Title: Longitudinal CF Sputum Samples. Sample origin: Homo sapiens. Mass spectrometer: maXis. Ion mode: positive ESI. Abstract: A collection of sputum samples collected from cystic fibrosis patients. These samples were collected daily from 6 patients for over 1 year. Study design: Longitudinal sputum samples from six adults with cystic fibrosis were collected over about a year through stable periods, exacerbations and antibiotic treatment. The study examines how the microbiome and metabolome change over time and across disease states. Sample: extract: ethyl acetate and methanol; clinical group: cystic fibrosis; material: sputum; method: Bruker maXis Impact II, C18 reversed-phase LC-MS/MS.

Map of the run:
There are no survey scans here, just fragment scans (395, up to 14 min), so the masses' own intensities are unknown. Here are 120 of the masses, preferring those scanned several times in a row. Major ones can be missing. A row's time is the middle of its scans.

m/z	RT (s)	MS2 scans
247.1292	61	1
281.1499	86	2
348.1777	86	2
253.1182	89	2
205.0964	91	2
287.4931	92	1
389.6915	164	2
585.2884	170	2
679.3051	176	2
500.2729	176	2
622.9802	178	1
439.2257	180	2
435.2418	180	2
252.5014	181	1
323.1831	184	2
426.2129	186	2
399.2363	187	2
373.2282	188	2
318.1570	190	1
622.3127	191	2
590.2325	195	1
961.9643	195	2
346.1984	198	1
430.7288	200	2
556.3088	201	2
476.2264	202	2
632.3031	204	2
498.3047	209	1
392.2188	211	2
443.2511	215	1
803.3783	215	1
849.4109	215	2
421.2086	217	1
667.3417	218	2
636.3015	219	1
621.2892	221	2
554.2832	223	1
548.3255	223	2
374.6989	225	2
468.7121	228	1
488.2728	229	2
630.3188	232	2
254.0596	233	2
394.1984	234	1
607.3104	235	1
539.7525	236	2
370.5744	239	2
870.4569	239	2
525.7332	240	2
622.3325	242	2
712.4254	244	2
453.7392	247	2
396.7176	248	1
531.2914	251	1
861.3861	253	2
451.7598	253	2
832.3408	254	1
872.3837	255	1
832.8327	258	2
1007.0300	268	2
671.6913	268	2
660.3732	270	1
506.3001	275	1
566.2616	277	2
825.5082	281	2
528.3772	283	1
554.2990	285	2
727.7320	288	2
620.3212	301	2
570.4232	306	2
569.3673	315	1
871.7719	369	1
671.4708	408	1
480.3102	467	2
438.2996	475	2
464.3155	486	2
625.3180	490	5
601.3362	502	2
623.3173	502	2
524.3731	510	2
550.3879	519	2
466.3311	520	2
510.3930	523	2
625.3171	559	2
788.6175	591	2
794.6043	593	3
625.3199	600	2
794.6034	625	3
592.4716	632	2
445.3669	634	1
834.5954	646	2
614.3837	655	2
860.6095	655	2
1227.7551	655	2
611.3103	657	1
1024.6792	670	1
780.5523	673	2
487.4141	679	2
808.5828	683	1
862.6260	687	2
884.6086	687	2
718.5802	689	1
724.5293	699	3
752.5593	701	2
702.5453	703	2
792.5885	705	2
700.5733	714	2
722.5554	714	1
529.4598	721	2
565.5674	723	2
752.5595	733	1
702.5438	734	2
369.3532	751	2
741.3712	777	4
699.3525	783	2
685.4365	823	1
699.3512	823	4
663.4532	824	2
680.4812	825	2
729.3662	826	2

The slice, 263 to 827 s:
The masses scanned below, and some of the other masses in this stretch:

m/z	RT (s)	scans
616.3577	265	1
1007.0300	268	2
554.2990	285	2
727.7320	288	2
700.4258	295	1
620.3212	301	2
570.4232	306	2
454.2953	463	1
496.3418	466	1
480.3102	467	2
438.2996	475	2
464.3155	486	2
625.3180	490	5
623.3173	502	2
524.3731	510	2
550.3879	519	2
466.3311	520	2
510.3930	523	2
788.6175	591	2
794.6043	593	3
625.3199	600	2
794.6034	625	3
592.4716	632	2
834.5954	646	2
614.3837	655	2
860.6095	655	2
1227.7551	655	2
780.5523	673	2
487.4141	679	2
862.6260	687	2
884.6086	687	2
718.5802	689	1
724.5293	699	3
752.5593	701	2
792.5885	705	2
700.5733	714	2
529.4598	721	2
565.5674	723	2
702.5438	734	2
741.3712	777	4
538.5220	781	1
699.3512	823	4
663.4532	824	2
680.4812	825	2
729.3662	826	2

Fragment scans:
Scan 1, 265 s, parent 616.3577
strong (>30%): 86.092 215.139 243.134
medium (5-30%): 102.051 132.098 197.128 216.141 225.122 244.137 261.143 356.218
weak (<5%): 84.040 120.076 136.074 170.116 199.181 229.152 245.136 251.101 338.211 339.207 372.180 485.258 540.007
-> Likely formula C28H49N5O10 ([M+H]+, ion C28H50N5O10+). Estimated probability 0.98.
Peaks:
  197.128: C10H17N2O2+
  199.181: C11H23N2O+
  215.139: C10H19N2O3+
  225.122: C11H17N2O3+
  243.134: C11H19N2O4+
  261.143: C11H21N2O5+
  338.211: C22H28NO2+
  356.218: C17H30N3O5+

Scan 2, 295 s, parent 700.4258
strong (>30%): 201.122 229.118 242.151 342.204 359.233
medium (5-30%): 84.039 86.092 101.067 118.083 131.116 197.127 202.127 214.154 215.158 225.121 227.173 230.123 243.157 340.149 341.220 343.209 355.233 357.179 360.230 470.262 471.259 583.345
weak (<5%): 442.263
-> Composition C32H58N7O10+; not identified further. Estimated probability 0.91. Likely class: Carboxylic acids and derivatives.
Peaks:
  197.127: C10H17N2O2+
  214.154: C10H20N3O2+
  359.233: C21H31N2O3+
  470.262: C21H36N5O7+

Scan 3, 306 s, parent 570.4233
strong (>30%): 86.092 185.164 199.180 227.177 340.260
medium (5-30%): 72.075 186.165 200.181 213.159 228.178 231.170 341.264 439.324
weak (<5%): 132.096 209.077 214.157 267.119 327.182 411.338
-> Likely formula C29H55N5O6 ([M+H]+, ion C29H56N5O6+). Estimated probability 0.99.
Peaks:
  185.164: C10H21N2O+
  199.180: C11H23N2O+
  209.077: C6H13N2O6+
  213.159: C11H21N2O2+
  227.177: C12H23N2O2+
  231.170: C11H23N2O3+
  340.260: C18H34N3O3+
  411.338: C27H43N2O+
  439.324: C23H43N4O4+ (loss of C6H13NO2)

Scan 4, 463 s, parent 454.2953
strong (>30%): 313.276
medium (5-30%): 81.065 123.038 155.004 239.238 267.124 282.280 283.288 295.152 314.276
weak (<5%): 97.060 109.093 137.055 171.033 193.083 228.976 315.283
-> LPE 16:0, C21H44NO7P, [M+H]+; lysophosphatidylethanolamine by its class-specific fragments.
Peaks:
  239.238: C16H31O+
  282.280: C18H36NO+ (loss of C3H9O6P)

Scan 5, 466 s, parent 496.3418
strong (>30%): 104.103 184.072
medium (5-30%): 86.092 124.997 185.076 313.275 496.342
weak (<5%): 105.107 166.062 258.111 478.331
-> Lipid LPC 16:0 (C24H50NO7P, [M+H]+), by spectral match. The spectrum gives chain length, not branching or attachment site. Belongs to lysophosphatidylcholine.
Peaks:
  166.062: C5H13NO3P+
  184.072: C5H15NO4P+
  313.275: C19H37O3+ (loss of C5H14NO4P)
  478.331: C24H49NO6P+ (loss of H2O)
  496.342: precursor

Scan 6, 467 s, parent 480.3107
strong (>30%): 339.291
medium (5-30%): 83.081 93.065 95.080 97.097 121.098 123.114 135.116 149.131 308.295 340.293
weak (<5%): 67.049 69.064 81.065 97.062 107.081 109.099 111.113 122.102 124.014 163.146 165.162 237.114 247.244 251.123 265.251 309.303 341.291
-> LPE 18:1, C23H46NO7P, [M+H]+; lysophosphatidylethanolamine by its class-specific fragments.
Peaks:
  135.116: C10H15+
  265.251: C18H33O+
  308.295: C20H38NO+ (loss of C3H9O6P)
  339.291: C21H39O3+ (loss of C2H8NO4P)

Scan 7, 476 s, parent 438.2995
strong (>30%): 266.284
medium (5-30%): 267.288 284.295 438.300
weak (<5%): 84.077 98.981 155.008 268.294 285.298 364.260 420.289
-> Likely formula C21H44NO6P ([M+H]+, ion C21H45NO6P+). Estimated probability 0.98. Likely class: Glycerophospholipids.
Peaks:
  266.284: C18H36N+ (loss of C3H9O6P)
  284.295: C18H38NO+ (loss of C3H7O5P)
  364.260: C18H39NO4P+ (loss of C3H6O2)
  438.300: precursor

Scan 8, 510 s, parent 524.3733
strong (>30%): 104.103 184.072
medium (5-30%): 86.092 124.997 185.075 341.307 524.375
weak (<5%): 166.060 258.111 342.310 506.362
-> [M+H]+ of LPC 18:0, C26H54NO7P; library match, given at the level the spectrum supports. (lysophosphatidylcholine).
Peaks:
  184.072: C5H15NO4P+
  506.362: C26H53NO6P+ (loss of H2O)
  524.375: precursor

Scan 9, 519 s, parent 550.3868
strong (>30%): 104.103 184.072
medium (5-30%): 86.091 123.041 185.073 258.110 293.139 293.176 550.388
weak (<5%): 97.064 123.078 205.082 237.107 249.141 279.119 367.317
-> Lipid LPC 20:1 (C28H56NO7P, [M+H]+); chains and positions are not fixed. Estimated probability 0.95.
Peaks:
  97.064: C6H9O+
  184.072: C5H15NO4P+
  258.110: C8H21NO6P+
  293.176: C17H25O4+
  367.317: C23H43O3+ (loss of C5H14NO4P)
  550.388: precursor

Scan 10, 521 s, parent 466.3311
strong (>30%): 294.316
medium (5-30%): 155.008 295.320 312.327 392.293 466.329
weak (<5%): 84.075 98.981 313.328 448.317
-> Likely formula C23H48NO6P ([M+H]+, ion C23H49NO6P+). Estimated probability 0.98. Likely class: Glycerophospholipids.
Structure candidates for C23H48NO6P [M+H]+, most likely first:
  CCCCCCCCC=CCCCCCCCCNCCOP(=O)(O)OCC(O)CO (in silico) (9%)
  other (91%)
Peaks:
  294.316: C20H40N+ (loss of C3H9O6P)
  312.327: C20H42NO+ (loss of C3H7O5P)
  392.293: C20H43NO4P+ (loss of C3H6O2)
  466.329: precursor

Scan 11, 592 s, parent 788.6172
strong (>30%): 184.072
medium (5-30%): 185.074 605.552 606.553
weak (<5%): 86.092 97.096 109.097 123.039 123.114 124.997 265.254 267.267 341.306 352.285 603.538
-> Lipid: PC 36:1 (C44H86NO8P, [M+H]+).
Peaks:
  184.072: C5H15NO4P+

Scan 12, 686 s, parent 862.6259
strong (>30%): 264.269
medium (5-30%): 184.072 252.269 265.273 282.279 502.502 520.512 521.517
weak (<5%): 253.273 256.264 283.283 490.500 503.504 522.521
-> Hex2Cer 18:1;O2/16:0, C46H87NO13, [M+H]+ (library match). Belongs to dihexosylceramide.
Peaks:
  252.269: C17H34N+
  256.264: C16H34NO+
  264.269: C18H34N+
  282.279: C18H36NO+
  490.500: C33H64NO+
  520.512: C34H66NO2+

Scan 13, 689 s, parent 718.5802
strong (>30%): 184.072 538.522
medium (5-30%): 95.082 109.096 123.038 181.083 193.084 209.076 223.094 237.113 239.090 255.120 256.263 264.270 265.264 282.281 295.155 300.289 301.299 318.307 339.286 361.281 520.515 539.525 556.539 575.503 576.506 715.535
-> Lipid: PC O-32:1 (C40H80NO7P, [M+H]+).
Peaks:
  184.072: C5H15NO4P+
  237.113: C13H17O4+
  256.263: C16H34NO+
  264.270: C18H34N+
  300.289: C18H38NO2+
  538.522: C34H68NO3+ (loss of C6H13O4P)
  575.503: C37H67O4+
  576.506: C33H71NO4P+ (loss of C7H10O3)

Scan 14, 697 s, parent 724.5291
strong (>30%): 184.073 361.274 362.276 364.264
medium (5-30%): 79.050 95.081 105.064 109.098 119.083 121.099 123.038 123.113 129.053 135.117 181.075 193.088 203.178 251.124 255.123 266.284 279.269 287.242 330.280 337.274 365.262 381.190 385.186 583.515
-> Composition C41H75NO7P+; not identified further. Estimated probability 0.99. Likely class: Glycerophospholipids.
Peaks:
  135.117: C10H15+
  184.073: C5H15NO4P+
  193.088: C14H11N+•
  203.178: C15H23+
  266.284: C18H36N+
  279.269: C19H35O+
  330.280: C22H36NO+
  337.274: C21H37O3+
  361.274: C23H37O3+
  364.264: C25H34NO+

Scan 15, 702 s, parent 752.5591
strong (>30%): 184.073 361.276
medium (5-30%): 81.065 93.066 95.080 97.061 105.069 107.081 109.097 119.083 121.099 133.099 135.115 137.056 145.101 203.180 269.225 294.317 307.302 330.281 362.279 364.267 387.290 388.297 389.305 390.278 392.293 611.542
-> Composition C43H79NO7P+; not identified further. Estimated probability 0.99. Likely class: Glycerophospholipids.
Peaks:
  105.069: C8H9+
  145.101: C11H13+
  184.073: C5H15NO4P+
  203.180: C15H23+
  269.225: C20H29+
  294.317: C20H40N+
  330.281: C22H36NO+
  387.290: C25H39O3+
  389.305: C25H41O3+
  611.542: C41H71O3+ (loss of C2H8NO4P)

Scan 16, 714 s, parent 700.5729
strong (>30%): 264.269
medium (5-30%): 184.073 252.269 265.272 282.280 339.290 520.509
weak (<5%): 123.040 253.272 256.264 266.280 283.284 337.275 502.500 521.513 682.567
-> Fragments are those of a hexosylceramide. Mass fits HexCer 18:1;O2/16:0, C40H77NO8, as [M+H]+.
Peaks:
  252.269: C17H34N+
  264.269: C18H34N+
  282.280: C18H36NO+
  339.290: C21H39O3+
  520.509: C34H66NO2+ (loss of C6H12O6)

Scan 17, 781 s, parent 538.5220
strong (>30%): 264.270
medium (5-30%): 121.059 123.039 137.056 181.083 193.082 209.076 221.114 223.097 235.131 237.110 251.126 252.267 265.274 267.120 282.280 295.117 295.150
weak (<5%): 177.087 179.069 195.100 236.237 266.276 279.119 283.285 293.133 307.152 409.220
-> [M+H]+ of Cer 18:1;O2/16:0, C34H67NO3 (rule-based lipid annotation).
Peaks:
  236.237: C16H30N+
  252.267: C17H34N+
  264.270: C18H34N+
  282.280: C18H36NO+

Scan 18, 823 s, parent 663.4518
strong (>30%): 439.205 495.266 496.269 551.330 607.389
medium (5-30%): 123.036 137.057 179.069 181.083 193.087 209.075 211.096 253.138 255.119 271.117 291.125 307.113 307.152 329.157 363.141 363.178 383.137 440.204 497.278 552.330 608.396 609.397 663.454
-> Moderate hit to Tris(2,4-di-tert-butylphenyl)phosphate, c1(C(C)(C)C)ccc(OP(=O)(Oc2ccc(C(C)(C)C)cc2C(C)(C)C)Oc2ccc(C(C)(C)C)cc2C(C)(C)C)c(C(C)(C)C)c1; C42H63O4P as [M+H]+. The formula is firmer than the structure.
Peaks:
  383.137: C22H24O4P+
  439.205: C26H32O4P+
  495.266: C30H40O4P+ (loss of C12H24)
  497.278: C30H42O4P+ (loss of C12H22)
  551.330: C34H48O4P+ (loss of C8H16)
  607.389: C38H56O4P+ (loss of C4H8)
  663.454: precursor

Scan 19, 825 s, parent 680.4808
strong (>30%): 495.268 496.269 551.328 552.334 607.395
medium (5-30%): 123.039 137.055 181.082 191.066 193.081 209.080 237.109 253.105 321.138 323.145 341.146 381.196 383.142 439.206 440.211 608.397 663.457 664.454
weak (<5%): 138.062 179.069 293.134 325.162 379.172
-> Comes out with scan 18, and together they fit one molecule, C42H63O4P, as [M+H]+ there and [M+NH4]+ here. Likely Tris(2,4-di-tert-butylphenyl)phosphate, CC(C)(C)c1ccc(OP(=O)(Oc2ccc(C(C)(C)C)cc2C(C)(C)C)Oc2ccc(C(C)(C)C)cc2C(C)(C)C)c(C(C)(C)C)c1 or a close isomer (C42H63O4P, [M+NH4]+). Estimated probability 0.83. Likely class: Organic phosphoric acids and derivatives.
Structure candidates for C42H63O4P [M+NH4]+, most likely first:
  Tris(2,4-di-tert-butylphenyl)phosphate, CC(C)(C)c1ccc(OP(=O)(Oc2ccc(C(C)(C)C)cc2C(C)(C)C)Oc2ccc(C(C)(C)C)cc2C(C)(C)C)c(C(C)(C)C)c1 (38%)
  other (62%)
Peaks:
  323.145: C24H19O+
  383.142: C22H24O4P+
  440.211: C26H33O4P+•
  495.268: C30H40O4P+ (loss of C12H27N)
  551.328: C34H48O4P+ (loss of C8H19N)
  607.395: C38H56O4P+ (loss of C4H11N)
  663.457: C42H64O4P+ (loss of NH3)

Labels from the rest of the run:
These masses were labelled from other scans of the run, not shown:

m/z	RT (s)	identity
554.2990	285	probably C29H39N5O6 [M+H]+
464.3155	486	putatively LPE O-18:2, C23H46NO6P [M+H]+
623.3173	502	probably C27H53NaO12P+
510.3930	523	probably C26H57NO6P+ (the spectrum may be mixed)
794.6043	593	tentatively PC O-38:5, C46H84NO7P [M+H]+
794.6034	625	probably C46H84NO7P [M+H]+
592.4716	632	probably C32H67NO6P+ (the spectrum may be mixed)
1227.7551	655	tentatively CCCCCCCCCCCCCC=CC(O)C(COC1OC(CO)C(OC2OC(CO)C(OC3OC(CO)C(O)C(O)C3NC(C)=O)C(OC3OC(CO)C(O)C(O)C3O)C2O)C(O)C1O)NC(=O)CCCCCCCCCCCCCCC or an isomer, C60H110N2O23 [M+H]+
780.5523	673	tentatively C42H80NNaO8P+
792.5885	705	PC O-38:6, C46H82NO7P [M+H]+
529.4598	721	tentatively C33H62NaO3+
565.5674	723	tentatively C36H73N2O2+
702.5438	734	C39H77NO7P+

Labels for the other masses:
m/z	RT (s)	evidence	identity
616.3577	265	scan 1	probably C28H49N5O10 [M+H]+
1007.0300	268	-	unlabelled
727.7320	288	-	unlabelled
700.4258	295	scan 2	C32H58N7O10+
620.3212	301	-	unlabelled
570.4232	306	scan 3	probably C29H55N5O6 [M+H]+
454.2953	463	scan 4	LPE 16:0, C21H44NO7P [M+H]+
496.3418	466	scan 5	putatively LPC 16:0, C24H50NO7P [M+H]+
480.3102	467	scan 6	LPE 18:1, C23H46NO7P [M+H]+
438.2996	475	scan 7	probably C21H44NO6P [M+H]+
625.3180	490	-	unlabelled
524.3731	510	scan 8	putatively LPC 18:0, C26H54NO7P [M+H]+
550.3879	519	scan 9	LPC 20:1, C28H56NO7P [M+H]+
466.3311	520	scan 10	probably C23H48NO6P [M+H]+
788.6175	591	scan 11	PC 36:1, C44H86NO8P [M+H]+
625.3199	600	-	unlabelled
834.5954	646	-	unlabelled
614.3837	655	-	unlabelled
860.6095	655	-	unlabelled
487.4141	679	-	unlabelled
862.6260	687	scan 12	putatively Hex2Cer 18:1;O2/16:0, C46H87NO13 [M+H]+
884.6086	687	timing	probably [M+Na]+ of the molecule that gives 862.6260 (putatively Hex2Cer 18:1;O2/16:0)
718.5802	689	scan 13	PC O-32:1, C40H80NO7P [M+H]+
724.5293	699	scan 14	C41H75NO7P+
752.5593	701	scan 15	C43H79NO7P+
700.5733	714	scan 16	HexCer 18:1;O2/16:0, C40H77NO8 [M+H]+
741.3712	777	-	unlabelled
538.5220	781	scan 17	Cer 18:1;O2/16:0, C34H67NO3 [M+H]+
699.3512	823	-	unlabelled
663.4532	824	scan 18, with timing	probably [M+H]+ of the molecule that gives 680.4812 (likely Tris(2,4-di-tert-butylphenyl)phosphate or an isomer), usually a lab contaminant
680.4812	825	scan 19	likely Tris(2,4-di-tert-butylphenyl)phosphate or an isomer, C42H63O4P [M+NH4]+, usually a lab contaminant
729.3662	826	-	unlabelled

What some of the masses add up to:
- At 687 s, 2 masses probably come from one molecule, putatively Hex2Cer 18:1;O2/16:0 (C46H87NO13): 862.6260 [M+H]+ and 884.6086 [M+Na]+.
- At 825 s, 2 masses probably come from one molecule, likely Tris(2,4-di-tert-butylphenyl)phosphate or an isomer (C42H63O4P), usually a lab contaminant: 680.4812 [M+NH4]+ and 663.4532 [M+H]+.